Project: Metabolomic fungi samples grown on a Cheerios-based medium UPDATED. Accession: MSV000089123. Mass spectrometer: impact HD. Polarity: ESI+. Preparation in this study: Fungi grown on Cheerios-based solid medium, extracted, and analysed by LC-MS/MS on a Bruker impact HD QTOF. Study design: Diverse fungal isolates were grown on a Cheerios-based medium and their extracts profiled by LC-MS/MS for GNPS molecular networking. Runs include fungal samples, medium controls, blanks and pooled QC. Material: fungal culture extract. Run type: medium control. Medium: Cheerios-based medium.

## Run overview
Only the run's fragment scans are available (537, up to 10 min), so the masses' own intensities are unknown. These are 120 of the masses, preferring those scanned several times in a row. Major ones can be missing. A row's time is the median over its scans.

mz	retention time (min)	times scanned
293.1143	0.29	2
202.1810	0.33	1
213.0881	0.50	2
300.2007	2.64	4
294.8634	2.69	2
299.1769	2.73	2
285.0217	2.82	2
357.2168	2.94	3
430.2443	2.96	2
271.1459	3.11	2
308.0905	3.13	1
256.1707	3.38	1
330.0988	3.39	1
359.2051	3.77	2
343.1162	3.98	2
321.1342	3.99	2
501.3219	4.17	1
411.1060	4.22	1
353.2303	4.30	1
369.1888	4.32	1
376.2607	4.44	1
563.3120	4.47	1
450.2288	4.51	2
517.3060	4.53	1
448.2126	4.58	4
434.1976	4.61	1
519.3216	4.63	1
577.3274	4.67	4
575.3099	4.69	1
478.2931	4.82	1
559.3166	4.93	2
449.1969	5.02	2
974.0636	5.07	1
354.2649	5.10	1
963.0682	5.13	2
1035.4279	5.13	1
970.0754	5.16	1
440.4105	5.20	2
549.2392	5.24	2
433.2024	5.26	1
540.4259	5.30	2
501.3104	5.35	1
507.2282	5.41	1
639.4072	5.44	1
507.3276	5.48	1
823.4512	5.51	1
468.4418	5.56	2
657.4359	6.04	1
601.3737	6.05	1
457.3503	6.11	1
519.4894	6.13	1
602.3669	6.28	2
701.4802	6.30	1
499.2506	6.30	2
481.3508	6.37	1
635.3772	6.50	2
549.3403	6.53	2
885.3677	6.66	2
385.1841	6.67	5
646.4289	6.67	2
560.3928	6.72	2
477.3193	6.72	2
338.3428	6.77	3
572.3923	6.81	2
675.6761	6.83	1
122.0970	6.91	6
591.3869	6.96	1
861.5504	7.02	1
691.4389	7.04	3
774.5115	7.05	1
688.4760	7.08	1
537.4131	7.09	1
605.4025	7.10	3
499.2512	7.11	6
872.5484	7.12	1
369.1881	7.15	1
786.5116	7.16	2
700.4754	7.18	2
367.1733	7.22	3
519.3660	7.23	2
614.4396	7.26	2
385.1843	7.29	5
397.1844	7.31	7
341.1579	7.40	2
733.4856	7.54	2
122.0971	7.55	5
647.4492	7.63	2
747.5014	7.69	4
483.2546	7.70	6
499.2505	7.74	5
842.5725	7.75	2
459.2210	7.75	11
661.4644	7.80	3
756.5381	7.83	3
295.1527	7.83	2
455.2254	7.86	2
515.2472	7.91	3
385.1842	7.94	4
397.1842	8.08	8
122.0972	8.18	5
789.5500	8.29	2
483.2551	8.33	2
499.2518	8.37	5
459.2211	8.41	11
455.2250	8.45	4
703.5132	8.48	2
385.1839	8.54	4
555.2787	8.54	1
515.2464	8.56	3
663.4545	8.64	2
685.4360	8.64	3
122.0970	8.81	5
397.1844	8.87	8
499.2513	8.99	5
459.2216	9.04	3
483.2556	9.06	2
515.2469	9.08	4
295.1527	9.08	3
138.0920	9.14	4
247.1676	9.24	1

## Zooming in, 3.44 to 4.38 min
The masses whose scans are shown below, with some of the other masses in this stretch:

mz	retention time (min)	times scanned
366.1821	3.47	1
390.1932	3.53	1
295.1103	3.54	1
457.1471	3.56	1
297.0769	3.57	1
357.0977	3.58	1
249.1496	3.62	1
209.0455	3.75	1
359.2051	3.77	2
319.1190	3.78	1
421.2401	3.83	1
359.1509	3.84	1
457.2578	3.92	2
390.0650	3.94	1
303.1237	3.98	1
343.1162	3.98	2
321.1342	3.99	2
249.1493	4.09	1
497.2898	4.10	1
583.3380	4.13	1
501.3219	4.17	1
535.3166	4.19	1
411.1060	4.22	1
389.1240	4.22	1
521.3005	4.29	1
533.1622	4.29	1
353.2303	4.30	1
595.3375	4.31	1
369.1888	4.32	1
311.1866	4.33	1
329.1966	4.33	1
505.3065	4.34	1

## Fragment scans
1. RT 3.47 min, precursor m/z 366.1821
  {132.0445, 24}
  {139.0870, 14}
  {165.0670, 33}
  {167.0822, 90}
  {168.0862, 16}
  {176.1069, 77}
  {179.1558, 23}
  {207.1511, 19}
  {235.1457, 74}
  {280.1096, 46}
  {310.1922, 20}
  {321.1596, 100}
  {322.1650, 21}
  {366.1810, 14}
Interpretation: [M+H]+, C21H23N3O3, CC1(C)C2CC34CCCN3C(=O)C2(CC12Nc1ccccc1C2=O)NC4=O, Brevianamide A [level 2] Stereochemistry is not determined. Compound class: Azaspirodecane derivatives.
Assigned peaks: 366.1810 C21H24N3O3+ precursor; 321.1596 C20H21N2O2+ (CH3NO lost); 310.1922 C19H24N3O+ (C2O2 lost); 280.1096 C16H14N3O2+ (C5H10O lost); 235.1457 C13H19N2O2+; 207.1511 C12H19N2O+; 179.1558 C11H19N2+; 176.1069 C11H14NO+; 167.0822 C8H11N2O2+; 165.0670 C8H9N2O2+; 139.0870 C7H11N2O+; 132.0445 C8H6NO+

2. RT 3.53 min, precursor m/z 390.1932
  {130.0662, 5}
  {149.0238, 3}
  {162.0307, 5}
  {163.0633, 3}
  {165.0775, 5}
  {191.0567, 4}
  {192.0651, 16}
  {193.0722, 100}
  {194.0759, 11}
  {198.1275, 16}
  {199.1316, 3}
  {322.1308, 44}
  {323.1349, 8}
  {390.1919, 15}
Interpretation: Neutral formula C22H23N5O2 ([M+H]+); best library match Roquefortine C, SMILES c1cccc2c1C1(C(C)(C)C=C)CC3C(O)=NC(=Cc4cnc[nH]4)C(=O)N3C1N2. Belongs to Indoles and derivatives.
Assigned peaks: 390.1919 C22H24N5O2+ precursor; 322.1308 C17H16N5O2+ from *C12CC3C(O)=NC(=Cc4cnc[nH]4)C(=O)N3C1Nc1ccccc12; 198.1275 C14H16N+; 193.0722 C8H9N4O2+; 192.0651 C8H8N4O2+•; 191.0567 C8H7N4O2+; 165.0775 C7H9N4O+; 162.0307 C7H4N3O2+; 130.0662 C9H8N+

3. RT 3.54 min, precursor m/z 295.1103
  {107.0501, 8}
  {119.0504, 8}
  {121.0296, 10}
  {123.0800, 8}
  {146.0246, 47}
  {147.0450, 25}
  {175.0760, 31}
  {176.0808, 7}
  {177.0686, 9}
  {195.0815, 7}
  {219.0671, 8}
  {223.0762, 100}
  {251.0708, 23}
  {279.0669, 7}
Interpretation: Formula candidates: C17H15N2O3+ 0.11. By mass alone: 107.0501 C7H7O+.

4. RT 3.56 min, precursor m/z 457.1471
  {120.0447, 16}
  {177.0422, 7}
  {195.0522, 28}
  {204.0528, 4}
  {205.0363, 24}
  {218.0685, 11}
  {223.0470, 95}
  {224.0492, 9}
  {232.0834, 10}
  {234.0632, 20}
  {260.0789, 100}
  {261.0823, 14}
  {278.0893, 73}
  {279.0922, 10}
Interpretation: Ion C20H21N6O7+, likely [M+H]+ of C20H20N6O7; structure open. Confidence 0.99. Class: Pteridines and derivatives.
Assigned peaks: 278.0893 C11H12N5O4+; 223.0470 C8H7N4O4+; 204.0528 C8H6N5O2+; 177.0422 C7H5N4O2+; 120.0447 C7H6NO+
Structure candidates for C20H20N6O7 [M+H]+, most likely first: Terrelumamide A, COC(=O)c1ccccc1NC(=O)C(NC(=O)c1cnc2c(n1)c(O)nc(=O)n2C)C(C)O: 0.45; Isoterrelumamide A, COC(=O)c1ccccc1NC(=O)C(NC(=O)c1cnc2nc(O)n(C)c(=O)c2n1)C(C)O: 0.15; not listed: 0.40

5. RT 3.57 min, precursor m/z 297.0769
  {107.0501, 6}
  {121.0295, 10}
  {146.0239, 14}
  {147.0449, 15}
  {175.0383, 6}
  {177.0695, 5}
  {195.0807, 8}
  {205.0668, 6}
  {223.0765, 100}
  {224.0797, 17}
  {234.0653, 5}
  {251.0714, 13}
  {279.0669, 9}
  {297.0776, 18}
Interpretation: C17H12O5, [M+H]+, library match (level 2). SMILES O=C1OC(=Cc2ccc(O)cc2)C(=O)C1c1ccc(O)cc1 Stereochemistry is not determined.
Assigned peaks: 297.0776 C17H13O5+ precursor; 279.0669 C17H11O4+ (H2O lost); 251.0714 C16H11O3+ (CH2O2 lost); 223.0765 C15H11O2+ (C2H2O3 lost); 205.0668 C15H9O+ (C2H4O4 lost); 195.0807 C14H11O+; 177.0695 C14H9+; 147.0449 C9H7O2+ coumaroyl acylium; 121.0295 C7H5O2+; 107.0501 C7H7O+

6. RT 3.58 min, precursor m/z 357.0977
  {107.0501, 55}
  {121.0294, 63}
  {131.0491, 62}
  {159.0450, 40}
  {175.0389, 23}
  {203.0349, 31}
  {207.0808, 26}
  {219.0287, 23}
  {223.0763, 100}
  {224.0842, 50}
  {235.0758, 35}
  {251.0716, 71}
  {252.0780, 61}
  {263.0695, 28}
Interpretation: Putatively Butyrolactone II (C19H16O7, [M+H]+): COC(=O)C1(Cc2ccc(O)cc2)OC(=O)C(O)=C1c1ccc(O)cc1 Alternative with the same formula: COC(=O)C1(Cc2ccc(O)cc2)OC(=O)C(=O)C1c1ccc(O)cc1. (Lipids and lipid-like molecules / Fatty Acyls).
Assigned peaks: 252.0780 C16H12O3+•; 251.0716 C16H11O3+; 235.0758 C16H11O2+; 224.0842 C15H12O2+•; 223.0763 C15H11O2+; 219.0287 C11H7O5+; 207.0808 C15H11O+; 203.0349 C11H7O4+; 175.0389 C10H7O3+; 159.0450 C10H7O2+; 131.0491 C9H7O+; 121.0294 C7H5O2+; 107.0501 C7H7O+

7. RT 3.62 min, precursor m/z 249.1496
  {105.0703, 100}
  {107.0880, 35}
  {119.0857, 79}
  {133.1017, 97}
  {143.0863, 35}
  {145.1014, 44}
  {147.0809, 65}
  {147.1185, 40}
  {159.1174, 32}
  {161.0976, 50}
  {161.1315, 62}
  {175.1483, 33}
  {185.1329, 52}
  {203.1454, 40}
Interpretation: Ion C15H21O3+, likely [M+H]+ of C15H20O3; structure open. Confidence 0.93. Class: Prenol lipids.
Assigned peaks: 203.1454 C14H19O+ (CH2O2 lost); 185.1329 C14H17+ (CH2O2 + H2O lost); 175.1483 C13H19+ (C2H2O3 lost); 161.0976 C11H13O+ (C4H8O2 lost); 159.1174 C12H15+ (C3H6O3 lost); 147.1185 C11H15+; 147.0809 C10H11O+; 145.1014 C11H13+; 143.0863 C11H11+; 133.1017 C10H13+; 119.0857 C9H11+; 105.0703 C8H9+
Structure candidates, most likely first: Quadrone, CC1(C)CC23C4COC(=O)C2CCC1C3CC4=O as [M+H]+: 0.11; gamma-lactone-2-keto[5.5.5.5]fenestrane, CC1(C)CC2(C)CC(=O)C3OC(=O)C4CCC1C432 as [M+H]+: 0.10; CCC=CC=CC1(C)OC(CC(CO)OC)=CC1=O as [M+H-H2O]+: 0.04; not listed: 0.75

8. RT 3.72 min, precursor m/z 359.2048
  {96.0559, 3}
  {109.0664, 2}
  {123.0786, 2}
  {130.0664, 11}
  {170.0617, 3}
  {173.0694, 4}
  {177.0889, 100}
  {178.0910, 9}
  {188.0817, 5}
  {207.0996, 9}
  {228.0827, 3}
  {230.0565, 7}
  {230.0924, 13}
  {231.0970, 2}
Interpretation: The ion is C14H27N6O5+. Confidence 0.95. Class: Organonitrogen compounds. A better scan would help confirm this.
Assigned peaks: 230.0924 C12H12N3O2+; 207.0996 C7H15N2O5+; 130.0664 C9H8N+

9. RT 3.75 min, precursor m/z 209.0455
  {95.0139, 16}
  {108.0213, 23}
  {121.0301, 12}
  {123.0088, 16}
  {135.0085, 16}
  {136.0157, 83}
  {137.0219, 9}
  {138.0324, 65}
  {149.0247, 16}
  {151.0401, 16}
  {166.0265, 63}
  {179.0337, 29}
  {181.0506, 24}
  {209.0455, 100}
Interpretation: The ion is C10H9O5+. Confidence 1.00.
Assigned peaks: 209.0455 C10H9O5+ precursor; 181.0506 C9H9O4+ (CO lost); 179.0337 C9H7O4+ (CH2O lost); 166.0265 C8H6O4+•; 151.0401 C8H7O3+ (C2H2O2 lost); 149.0247 C8H5O3+ (C2H4O2 lost); 138.0324 C7H6O3+•; 136.0157 C7H4O3+•; 121.0301 C7H5O2+ (C3H4O3 lost); 108.0213 C6H4O2+•; 95.0139 C5H3O2+

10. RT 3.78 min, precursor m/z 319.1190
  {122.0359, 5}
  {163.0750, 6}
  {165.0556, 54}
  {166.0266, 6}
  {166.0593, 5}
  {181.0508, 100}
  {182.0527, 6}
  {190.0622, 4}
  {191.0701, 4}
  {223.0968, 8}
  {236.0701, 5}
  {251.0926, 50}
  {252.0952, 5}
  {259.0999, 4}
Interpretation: Putatively Dechlorogriseofulvin (C17H18O6, [M+H]+): COC1=CC(=O)CC(C)C12Oc1cc(OC)cc(OC)c1C2=O. Belongs to Organoheterocyclic compounds > Benzofurans.
Assigned peaks: 251.0926 C13H15O5+ (C4H4O lost); 223.0968 C12H15O4+ (C5H4O2 lost); 191.0701 C11H11O3+; 181.0508 C9H9O4+; 165.0556 C9H9O3+

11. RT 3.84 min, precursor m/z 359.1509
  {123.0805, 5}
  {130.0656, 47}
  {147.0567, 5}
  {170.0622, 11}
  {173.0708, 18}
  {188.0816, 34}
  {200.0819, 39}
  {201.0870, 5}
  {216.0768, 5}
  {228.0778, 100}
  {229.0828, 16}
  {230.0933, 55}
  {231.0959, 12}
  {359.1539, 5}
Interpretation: Ion C21H19N4O2+, likely [M+H]+ of C21H18N4O2; structure open. Confidence 0.98. Class: Diazanaphthalenes.
Assigned peaks: 359.1539 C21H19N4O2+ precursor; 230.0933 C12H12N3O2+; 228.0778 C12H10N3O2+; 216.0768 C11H10N3O2+; 200.0819 C11H10N3O+; 188.0816 C10H10N3O+; 173.0708 C10H9N2O+; 147.0567 C8H7N2O+; 130.0656 C9H8N+; 123.0805 C8H11O+

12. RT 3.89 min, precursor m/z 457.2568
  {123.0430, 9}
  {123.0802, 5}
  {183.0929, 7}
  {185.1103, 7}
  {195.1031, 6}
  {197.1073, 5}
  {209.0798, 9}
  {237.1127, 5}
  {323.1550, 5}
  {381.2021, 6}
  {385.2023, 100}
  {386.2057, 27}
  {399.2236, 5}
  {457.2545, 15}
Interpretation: Best ion formula, uncertain: C25H38NaO6+. A better scan would help confirm this.

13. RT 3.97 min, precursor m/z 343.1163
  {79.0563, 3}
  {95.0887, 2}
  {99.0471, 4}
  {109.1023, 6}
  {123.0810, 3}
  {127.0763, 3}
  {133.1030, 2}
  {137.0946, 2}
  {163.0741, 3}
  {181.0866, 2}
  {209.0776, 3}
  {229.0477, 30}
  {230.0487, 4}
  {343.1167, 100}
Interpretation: [M+Na]+ of C17H20O6: mycophenolic acid, COc1c(C)c2c(c(O)c1CC=C(C)CCC(=O)O)C(=O)OC2, or an isomer much like it. Confidence 0.99. Class: Isocoumarans.
Assigned peaks: 343.1167 C17H20NaO6+ precursor; 229.0477 C11H10NaO4+; 181.0866 C10H13O3+; 163.0741 C8H12NaO2+; 137.0946 C7H14NaO+; 127.0763 C7H11O2+; 123.0810 C8H11O+; 109.1023 C8H13+
Structure candidates for C17H20O6 [M+Na]+, most likely first: mycophenolic acid, COc1c(C)c2c(c(O)c1CC=C(C)CCC(=O)O)C(=O)OC2: 0.42; COc1c(C)c2c(c(O)c1CCC1(C)CCC(=O)O1)C(=O)OC2: 0.14; COc1c(C)c2c(c(O)c1CC=C(C)CCC(=O)O)CC(=O)O2: 0.10; COc1c(C)c2c(c3c1CCC(C)(CCC(=O)O)O3)C(=O)OC2: 0.05; C=C(O)C(O)CC=CCc1c(O)c2c(c(C)c1OC)COC2=O: 0.05; not listed: 0.24

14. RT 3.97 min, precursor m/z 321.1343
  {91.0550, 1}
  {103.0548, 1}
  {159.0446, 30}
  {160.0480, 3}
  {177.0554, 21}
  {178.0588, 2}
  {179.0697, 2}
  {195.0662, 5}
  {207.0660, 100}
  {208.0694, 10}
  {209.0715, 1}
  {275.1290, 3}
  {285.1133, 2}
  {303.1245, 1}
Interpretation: Comes out with scan 13, and the two masses fit one molecule, C17H20O6, as [M+Na]+ there and [M+H]+ here. Neutral formula C17H20O6 ([M+H]+); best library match mycophenolic acid, SMILES COc1c(C)c2c(c(O)c1CC=C(C)CCC(=O)O)C(=O)OC2. Stereochemistry is not determined. (Isocoumarans).
Assigned peaks: 303.1245 C17H19O5+ (H2O lost); 285.1133 C17H17O4+ (2 H2O lost); 275.1290 C16H19O4+ (CH2O2 lost); 207.0660 C11H11O4+ from *Cc1c(O)c2c(c(C)c1OC)COC2=O; 195.0662 C10H11O4+ from *c1c(O)c2c(c(C)c1OC)COC2=O; 177.0554 C10H9O3+; 159.0446 C10H7O2+

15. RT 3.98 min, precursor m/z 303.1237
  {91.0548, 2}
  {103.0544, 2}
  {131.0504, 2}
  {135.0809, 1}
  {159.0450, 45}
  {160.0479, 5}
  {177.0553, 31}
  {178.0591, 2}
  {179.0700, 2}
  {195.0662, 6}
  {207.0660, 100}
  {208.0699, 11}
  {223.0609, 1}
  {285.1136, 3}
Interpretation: [M+H-H2O]+ of C17H20O6, probably mycophenolic acid, COc1c(C)c2c(c(O)c1CC=C(C)CCC(=O)O)C(=O)OC2. Confidence 0.88. Class: Isocoumarans.
Assigned peaks: 207.0660 C11H11O4+ from *Cc1c(O)c2c(c(C)c1OC)COC2=O; 195.0662 C10H11O4+ from *c1c(O)c2c(c(C)c1OC)COC2=O; 177.0553 C10H9O3+; 159.0450 C10H7O2+
Structure candidates for C17H20O6 [M+H-H2O]+, most likely first: mycophenolic acid, COc1c(C)c2c(c(O)c1CC=C(C)CCC(=O)O)C(=O)OC2: 0.88; COc1c(C)c2c(c(O)c1CC=C(C)CCC(=O)O)CC(=O)O2: 0.03; not listed: 0.09

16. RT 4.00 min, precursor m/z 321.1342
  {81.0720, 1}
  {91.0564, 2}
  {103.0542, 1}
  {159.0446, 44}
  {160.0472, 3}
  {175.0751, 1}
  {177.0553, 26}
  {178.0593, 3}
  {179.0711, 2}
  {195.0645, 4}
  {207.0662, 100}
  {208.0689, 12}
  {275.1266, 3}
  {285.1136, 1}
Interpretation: Appears at about the same time as scan 13, and together they fit one molecule, C17H20O6, as [M+Na]+ there and [M+H]+ here. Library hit: mycophenolic acid; C17H20O6; [M+H]+; O1Cc2c(C)c(OC)c(CC=C(C)CCC(=O)O)c(O)c2C1=O. Belongs to Organoheterocyclic compounds > Isocoumarans.
Assigned peaks: 207.0662 C11H11O4+ from *Cc1c(O)c2c(c(C)c1OC)COC2=O; 179.0711 C10H11O3+; 177.0553 C10H9O3+; 175.0751 C11H11O2+; 159.0446 C10H7O2+; 103.0542 C8H7+

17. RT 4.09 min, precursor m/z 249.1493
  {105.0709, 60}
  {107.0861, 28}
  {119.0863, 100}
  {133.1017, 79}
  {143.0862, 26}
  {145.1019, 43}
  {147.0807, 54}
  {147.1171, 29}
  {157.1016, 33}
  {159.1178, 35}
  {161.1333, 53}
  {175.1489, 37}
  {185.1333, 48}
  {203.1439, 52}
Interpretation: The ion is C15H21O3+. Confidence 1.00. Class: Prenol lipids.
Assigned peaks: 203.1439 C14H19O+ (CH2O2 lost); 185.1333 C14H17+ (CH2O2 + H2O lost); 175.1489 C13H19+ (C2H2O3 lost); 161.1333 C12H17+ (C3H4O3 lost); 159.1178 C12H15+ (C3H6O3 lost); 157.1016 C12H13+ (C3H8O3 lost); 147.1171 C11H15+; 147.0807 C10H11O+; 145.1019 C11H13+; 143.0862 C11H11+; 133.1017 C10H13+; 119.0863 C9H11+; 107.0861 C8H11+; 105.0709 C8H9+

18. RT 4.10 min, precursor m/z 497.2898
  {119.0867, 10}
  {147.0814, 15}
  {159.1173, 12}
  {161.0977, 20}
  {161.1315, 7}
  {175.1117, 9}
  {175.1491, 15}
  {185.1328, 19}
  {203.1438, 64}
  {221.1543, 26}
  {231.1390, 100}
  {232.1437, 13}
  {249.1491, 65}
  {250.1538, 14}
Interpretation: The ion is C30H41O6+. Confidence 0.97.
Assigned peaks: 249.1491 C15H21O3+; 231.1390 C15H19O2+; 221.1543 C14H21O2+; 203.1438 C14H19O+; 185.1328 C14H17+; 175.1491 C13H19+; 175.1117 C12H15O+; 161.0977 C11H13O+; 159.1173 C12H15+; 147.0814 C10H11O+; 119.0867 C9H11+

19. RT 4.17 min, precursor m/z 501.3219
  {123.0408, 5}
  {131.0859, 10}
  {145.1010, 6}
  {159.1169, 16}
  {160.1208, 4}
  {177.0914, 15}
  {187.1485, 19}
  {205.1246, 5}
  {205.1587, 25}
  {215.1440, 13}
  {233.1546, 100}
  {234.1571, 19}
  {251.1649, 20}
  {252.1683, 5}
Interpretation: The ion is C30H45O6+. Confidence 1.00.
Assigned peaks: 251.1649 C15H23O3+; 233.1546 C15H21O2+; 215.1440 C15H19O+; 205.1587 C14H21O+; 205.1246 C13H17O2+; 187.1485 C14H19+; 177.0914 C11H13O2+; 159.1169 C12H15+; 145.1010 C11H13+; 131.0859 C10H11+

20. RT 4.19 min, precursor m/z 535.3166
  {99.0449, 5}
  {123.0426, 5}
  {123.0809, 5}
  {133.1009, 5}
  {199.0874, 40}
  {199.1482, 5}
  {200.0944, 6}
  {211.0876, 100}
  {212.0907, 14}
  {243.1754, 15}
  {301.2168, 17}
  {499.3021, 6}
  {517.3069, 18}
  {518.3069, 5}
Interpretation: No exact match. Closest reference: Teraspiridole D 130092, CC(=O)OC1CC2C(C)(C)OC(=O)CCC2(C)C2CCC3(C)OC4(CC3C12C)c1ccccc1N1C(=O)C2(CC2)NC14 ([M+H]+ 577.3272), shifted by -42.0106 (-C2H2O). 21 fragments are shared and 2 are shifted. So [M+H]+ of C32H42N2O5. The link is tentative.
Assigned peaks: 517.3069 C32H41N2O4+ (H2O lost); 301.2168 C20H29O2+; 243.1754 C17H23O+; 211.0876 C13H11N2O+; 199.1482 C15H19+; 199.0874 C12H11N2O+; 133.1009 C10H13+

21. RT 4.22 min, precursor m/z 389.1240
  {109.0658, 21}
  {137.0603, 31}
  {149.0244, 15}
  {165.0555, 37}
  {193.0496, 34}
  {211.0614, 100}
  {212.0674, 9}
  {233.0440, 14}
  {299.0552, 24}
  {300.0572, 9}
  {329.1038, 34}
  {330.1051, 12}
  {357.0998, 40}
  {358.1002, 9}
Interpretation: C20H20O8, [M+H]+: 3-O-methylfunicone or an isomer (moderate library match). CC=Cc1occ(C(=O)c2c(OC)cc(OC)cc2C(=O)OC)c(=O)c1OC. (Organooxygen compounds).
Assigned peaks: 357.0998 C19H17O7+ (CH4O lost); 329.1038 C18H17O6+ (C2H4O2 lost); 299.0552 C16H11O6+ (C4H10O2 lost); 233.0440 C12H9O5+; 211.0614 C10H11O5+; 193.0496 C10H9O4+; 165.0555 C9H9O3+; 109.0658 C7H9O+

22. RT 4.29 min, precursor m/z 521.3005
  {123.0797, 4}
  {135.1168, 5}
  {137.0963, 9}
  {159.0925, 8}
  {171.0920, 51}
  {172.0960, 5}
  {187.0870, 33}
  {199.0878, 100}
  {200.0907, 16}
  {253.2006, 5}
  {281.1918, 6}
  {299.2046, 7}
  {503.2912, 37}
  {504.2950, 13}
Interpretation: Ion C31H41N2O5+, likely [M+H]+ of C31H40N2O5; structure open. Confidence 0.96. Class: Naphthofurans.
Assigned peaks: 503.2912 C31H39N2O4+ (H2O lost); 281.1918 C20H25O+; 199.0878 C12H11N2O+; 187.0870 C11H11N2O+; 171.0920 C11H11N2+; 159.0925 C10H11N2+; 137.0963 C9H13O+; 135.1168 C10H15+
Structure candidates for C31H40N2O5 [M+H]+, most likely first: CC1NC2N(C1=O)c1ccccc1C21CC2C(C)(CCC3C4(C)C=CC(=O)OC(C)(C)C4CC(O)C23C)O1 (in silico): 0.15; not listed: 0.85

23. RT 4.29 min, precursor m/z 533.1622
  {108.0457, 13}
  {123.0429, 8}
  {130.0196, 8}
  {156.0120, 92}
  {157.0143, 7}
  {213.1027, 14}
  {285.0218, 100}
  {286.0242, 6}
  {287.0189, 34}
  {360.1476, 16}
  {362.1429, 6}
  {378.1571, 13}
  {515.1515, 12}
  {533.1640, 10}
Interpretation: Level 4: C24H18F2N10O3 | [M+H]+.
Assigned peaks: 533.1640 C24H19F2N10O3+ precursor; 515.1515 C24H17F2N10O2+ (H2O lost); 360.1476 C20H18N5O2+

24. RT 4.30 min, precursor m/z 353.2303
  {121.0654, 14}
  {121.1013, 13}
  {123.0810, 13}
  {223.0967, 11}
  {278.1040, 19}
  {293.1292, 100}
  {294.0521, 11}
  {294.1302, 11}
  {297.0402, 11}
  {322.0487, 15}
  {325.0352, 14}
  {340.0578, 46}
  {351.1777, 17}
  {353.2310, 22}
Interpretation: By mass alone: 121.1013 C9H13+.

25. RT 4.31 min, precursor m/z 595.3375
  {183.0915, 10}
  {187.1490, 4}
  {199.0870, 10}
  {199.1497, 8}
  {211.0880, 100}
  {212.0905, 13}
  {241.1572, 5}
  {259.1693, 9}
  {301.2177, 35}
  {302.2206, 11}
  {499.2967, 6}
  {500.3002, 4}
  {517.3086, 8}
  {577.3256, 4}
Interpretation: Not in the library, but it fragments like Teraspiridole D 130092 (CC(=O)OC1CC2C(C)(C)OC(=O)CCC2(C)C2CCC3(C)OC4(CC3C12C)c1ccccc1N1C(=O)C2(CC2)NC14) offset by +18.0106 = +H2O. 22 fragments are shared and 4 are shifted. Ion formula C34H47N2O7+. The scaffold is a hypothesis.
Assigned peaks: 517.3086 C32H41N2O4+ (C2H6O3 lost); 500.3002 C29H42NO6+ (C5H5NO lost); 499.2967 C32H39N2O3+; 301.2177 C20H29O2+; 259.1693 C17H23O2+; 211.0880 C13H11N2O+; 199.1497 C15H19+; 199.0870 C12H11N2O+; 187.1490 C14H19+; 183.0915 C12H11N2+

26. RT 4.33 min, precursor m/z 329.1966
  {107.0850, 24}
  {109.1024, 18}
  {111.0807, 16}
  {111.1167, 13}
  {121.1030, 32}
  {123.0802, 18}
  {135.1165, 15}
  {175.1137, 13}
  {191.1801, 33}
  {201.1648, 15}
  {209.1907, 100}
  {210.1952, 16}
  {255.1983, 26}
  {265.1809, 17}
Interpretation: Likely CCCCCCCCCCC(C(=O)O)C1(C(=O)O)CCC(=O)O1 or a close isomer (C17H28O6, [M+H]+). Confidence 0.89.
Assigned peaks: 265.1809 C16H25O3+ (CH2O2 + H2O lost); 255.1983 C15H27O3+ (C2H2O3 lost); 209.1907 C14H25O+; 201.1648 C15H21+; 191.1801 C14H23+; 175.1137 C12H15O+; 135.1165 C10H15+; 123.0802 C8H11O+; 111.1167 C8H15+; 111.0807 C7H11O+; 109.1024 C8H13+; 107.0850 C8H11+

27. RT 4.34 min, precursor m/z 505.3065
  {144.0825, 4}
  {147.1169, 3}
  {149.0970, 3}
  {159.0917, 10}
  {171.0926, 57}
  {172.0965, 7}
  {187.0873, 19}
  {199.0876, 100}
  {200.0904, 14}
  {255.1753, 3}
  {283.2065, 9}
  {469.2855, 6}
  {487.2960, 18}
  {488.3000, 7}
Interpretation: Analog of Teraspiridole A (CC(=O)OC1CC2C(C)(C)OC(=O)C=CC2(C)C2CCC3(C)OC4(CC3C12C)c1ccccc1N1C(=O)C(C)NC14); mass difference -58.0055, -C2H2O2. (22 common, 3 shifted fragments) Ion C31H41N2O4+, neutral C31H40N2O4. The formula is firmer than the structure.
Assigned peaks: 487.2960 C31H39N2O3+ (H2O lost); 199.0876 C12H11N2O+; 187.0873 C11H11N2O+; 171.0926 C11H11N2+; 159.0917 C10H11N2+; 147.1169 C11H15+; 144.0825 C10H10N+

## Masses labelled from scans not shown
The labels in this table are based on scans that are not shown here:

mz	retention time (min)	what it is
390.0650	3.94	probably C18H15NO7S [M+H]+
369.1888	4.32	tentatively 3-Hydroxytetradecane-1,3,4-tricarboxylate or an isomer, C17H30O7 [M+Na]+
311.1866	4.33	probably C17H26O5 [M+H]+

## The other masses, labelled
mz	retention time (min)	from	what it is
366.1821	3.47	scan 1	putatively Brevianamide A, C21H23N3O3 [M+H]+
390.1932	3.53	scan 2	putatively Roquefortine C, C22H23N5O2 [M+H]+
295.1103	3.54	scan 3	unlabelled
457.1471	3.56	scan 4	probably C20H20N6O7 [M+H]+
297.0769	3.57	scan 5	putatively O=C1OC(=Cc2ccc(O)cc2)C(=O)C1c1ccc(O)cc1, C17H12O5 [M+H]+
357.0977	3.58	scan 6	putatively Butyrolactone II or an isomer, C19H16O7 [M+H]+
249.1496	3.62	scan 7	probably C15H20O3 [M+H]+
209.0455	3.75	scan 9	C10H9O5+
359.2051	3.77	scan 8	probably C14H27N6O5+
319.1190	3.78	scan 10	putatively Dechlorogriseofulvin, C17H18O6 [M+H]+
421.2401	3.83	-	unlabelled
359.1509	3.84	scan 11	probably C21H18N4O2 [M+H]+
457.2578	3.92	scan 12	tentatively C25H38NaO6+
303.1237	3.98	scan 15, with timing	probably [M+H-H2O]+ of the molecule that gives 321.1342 (putatively mycophenolic acid)
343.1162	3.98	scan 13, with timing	probably [M+Na]+ of the molecule that gives 321.1342 (putatively mycophenolic acid)
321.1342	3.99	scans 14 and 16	putatively mycophenolic acid, C17H20O6 [M+H]+
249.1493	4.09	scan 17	C15H21O3+
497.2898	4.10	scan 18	C30H41O6+
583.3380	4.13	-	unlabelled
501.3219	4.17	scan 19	C30H45O6+
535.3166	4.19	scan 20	probably C32H42N2O5 [M+H]+
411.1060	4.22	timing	probably [M+Na]+ of the molecule that gives 389.1240 (tentatively 3-O-methylfunicone or an isomer)
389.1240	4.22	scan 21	tentatively 3-O-methylfunicone or an isomer, C20H20O8 [M+H]+
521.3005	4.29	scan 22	probably C31H40N2O5 [M+H]+
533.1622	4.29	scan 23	probably C24H18F2N10O3 [M+H]+
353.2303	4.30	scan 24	unlabelled
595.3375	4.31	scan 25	C34H47N2O7+
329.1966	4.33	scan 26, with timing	likely CCCCCCCCCCC(C(=O)O)C1(C(=O)O)CCC(=O)O1 or an isomer, C17H28O6 [M+H]+, though it may just be [M+H-H2O]+ of the molecule that gives 369.1888 (tentatively 3-Hydroxytetradecane-1,3,4-tricarboxylate or an isomer)
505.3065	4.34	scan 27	C31H41N2O4+

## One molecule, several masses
- At 3.99 min, 3 masses probably come from one molecule, putatively mycophenolic acid (C17H20O6): 321.1342 [M+H]+, 343.1162 [M+Na]+ and 303.1237 [M+H-H2O]+.
- At 4.22 min, 2 masses probably come from one molecule, tentatively 3-O-methylfunicone or an isomer (C20H20O8): 389.1240 [M+H]+ and 411.1060 [M+Na]+.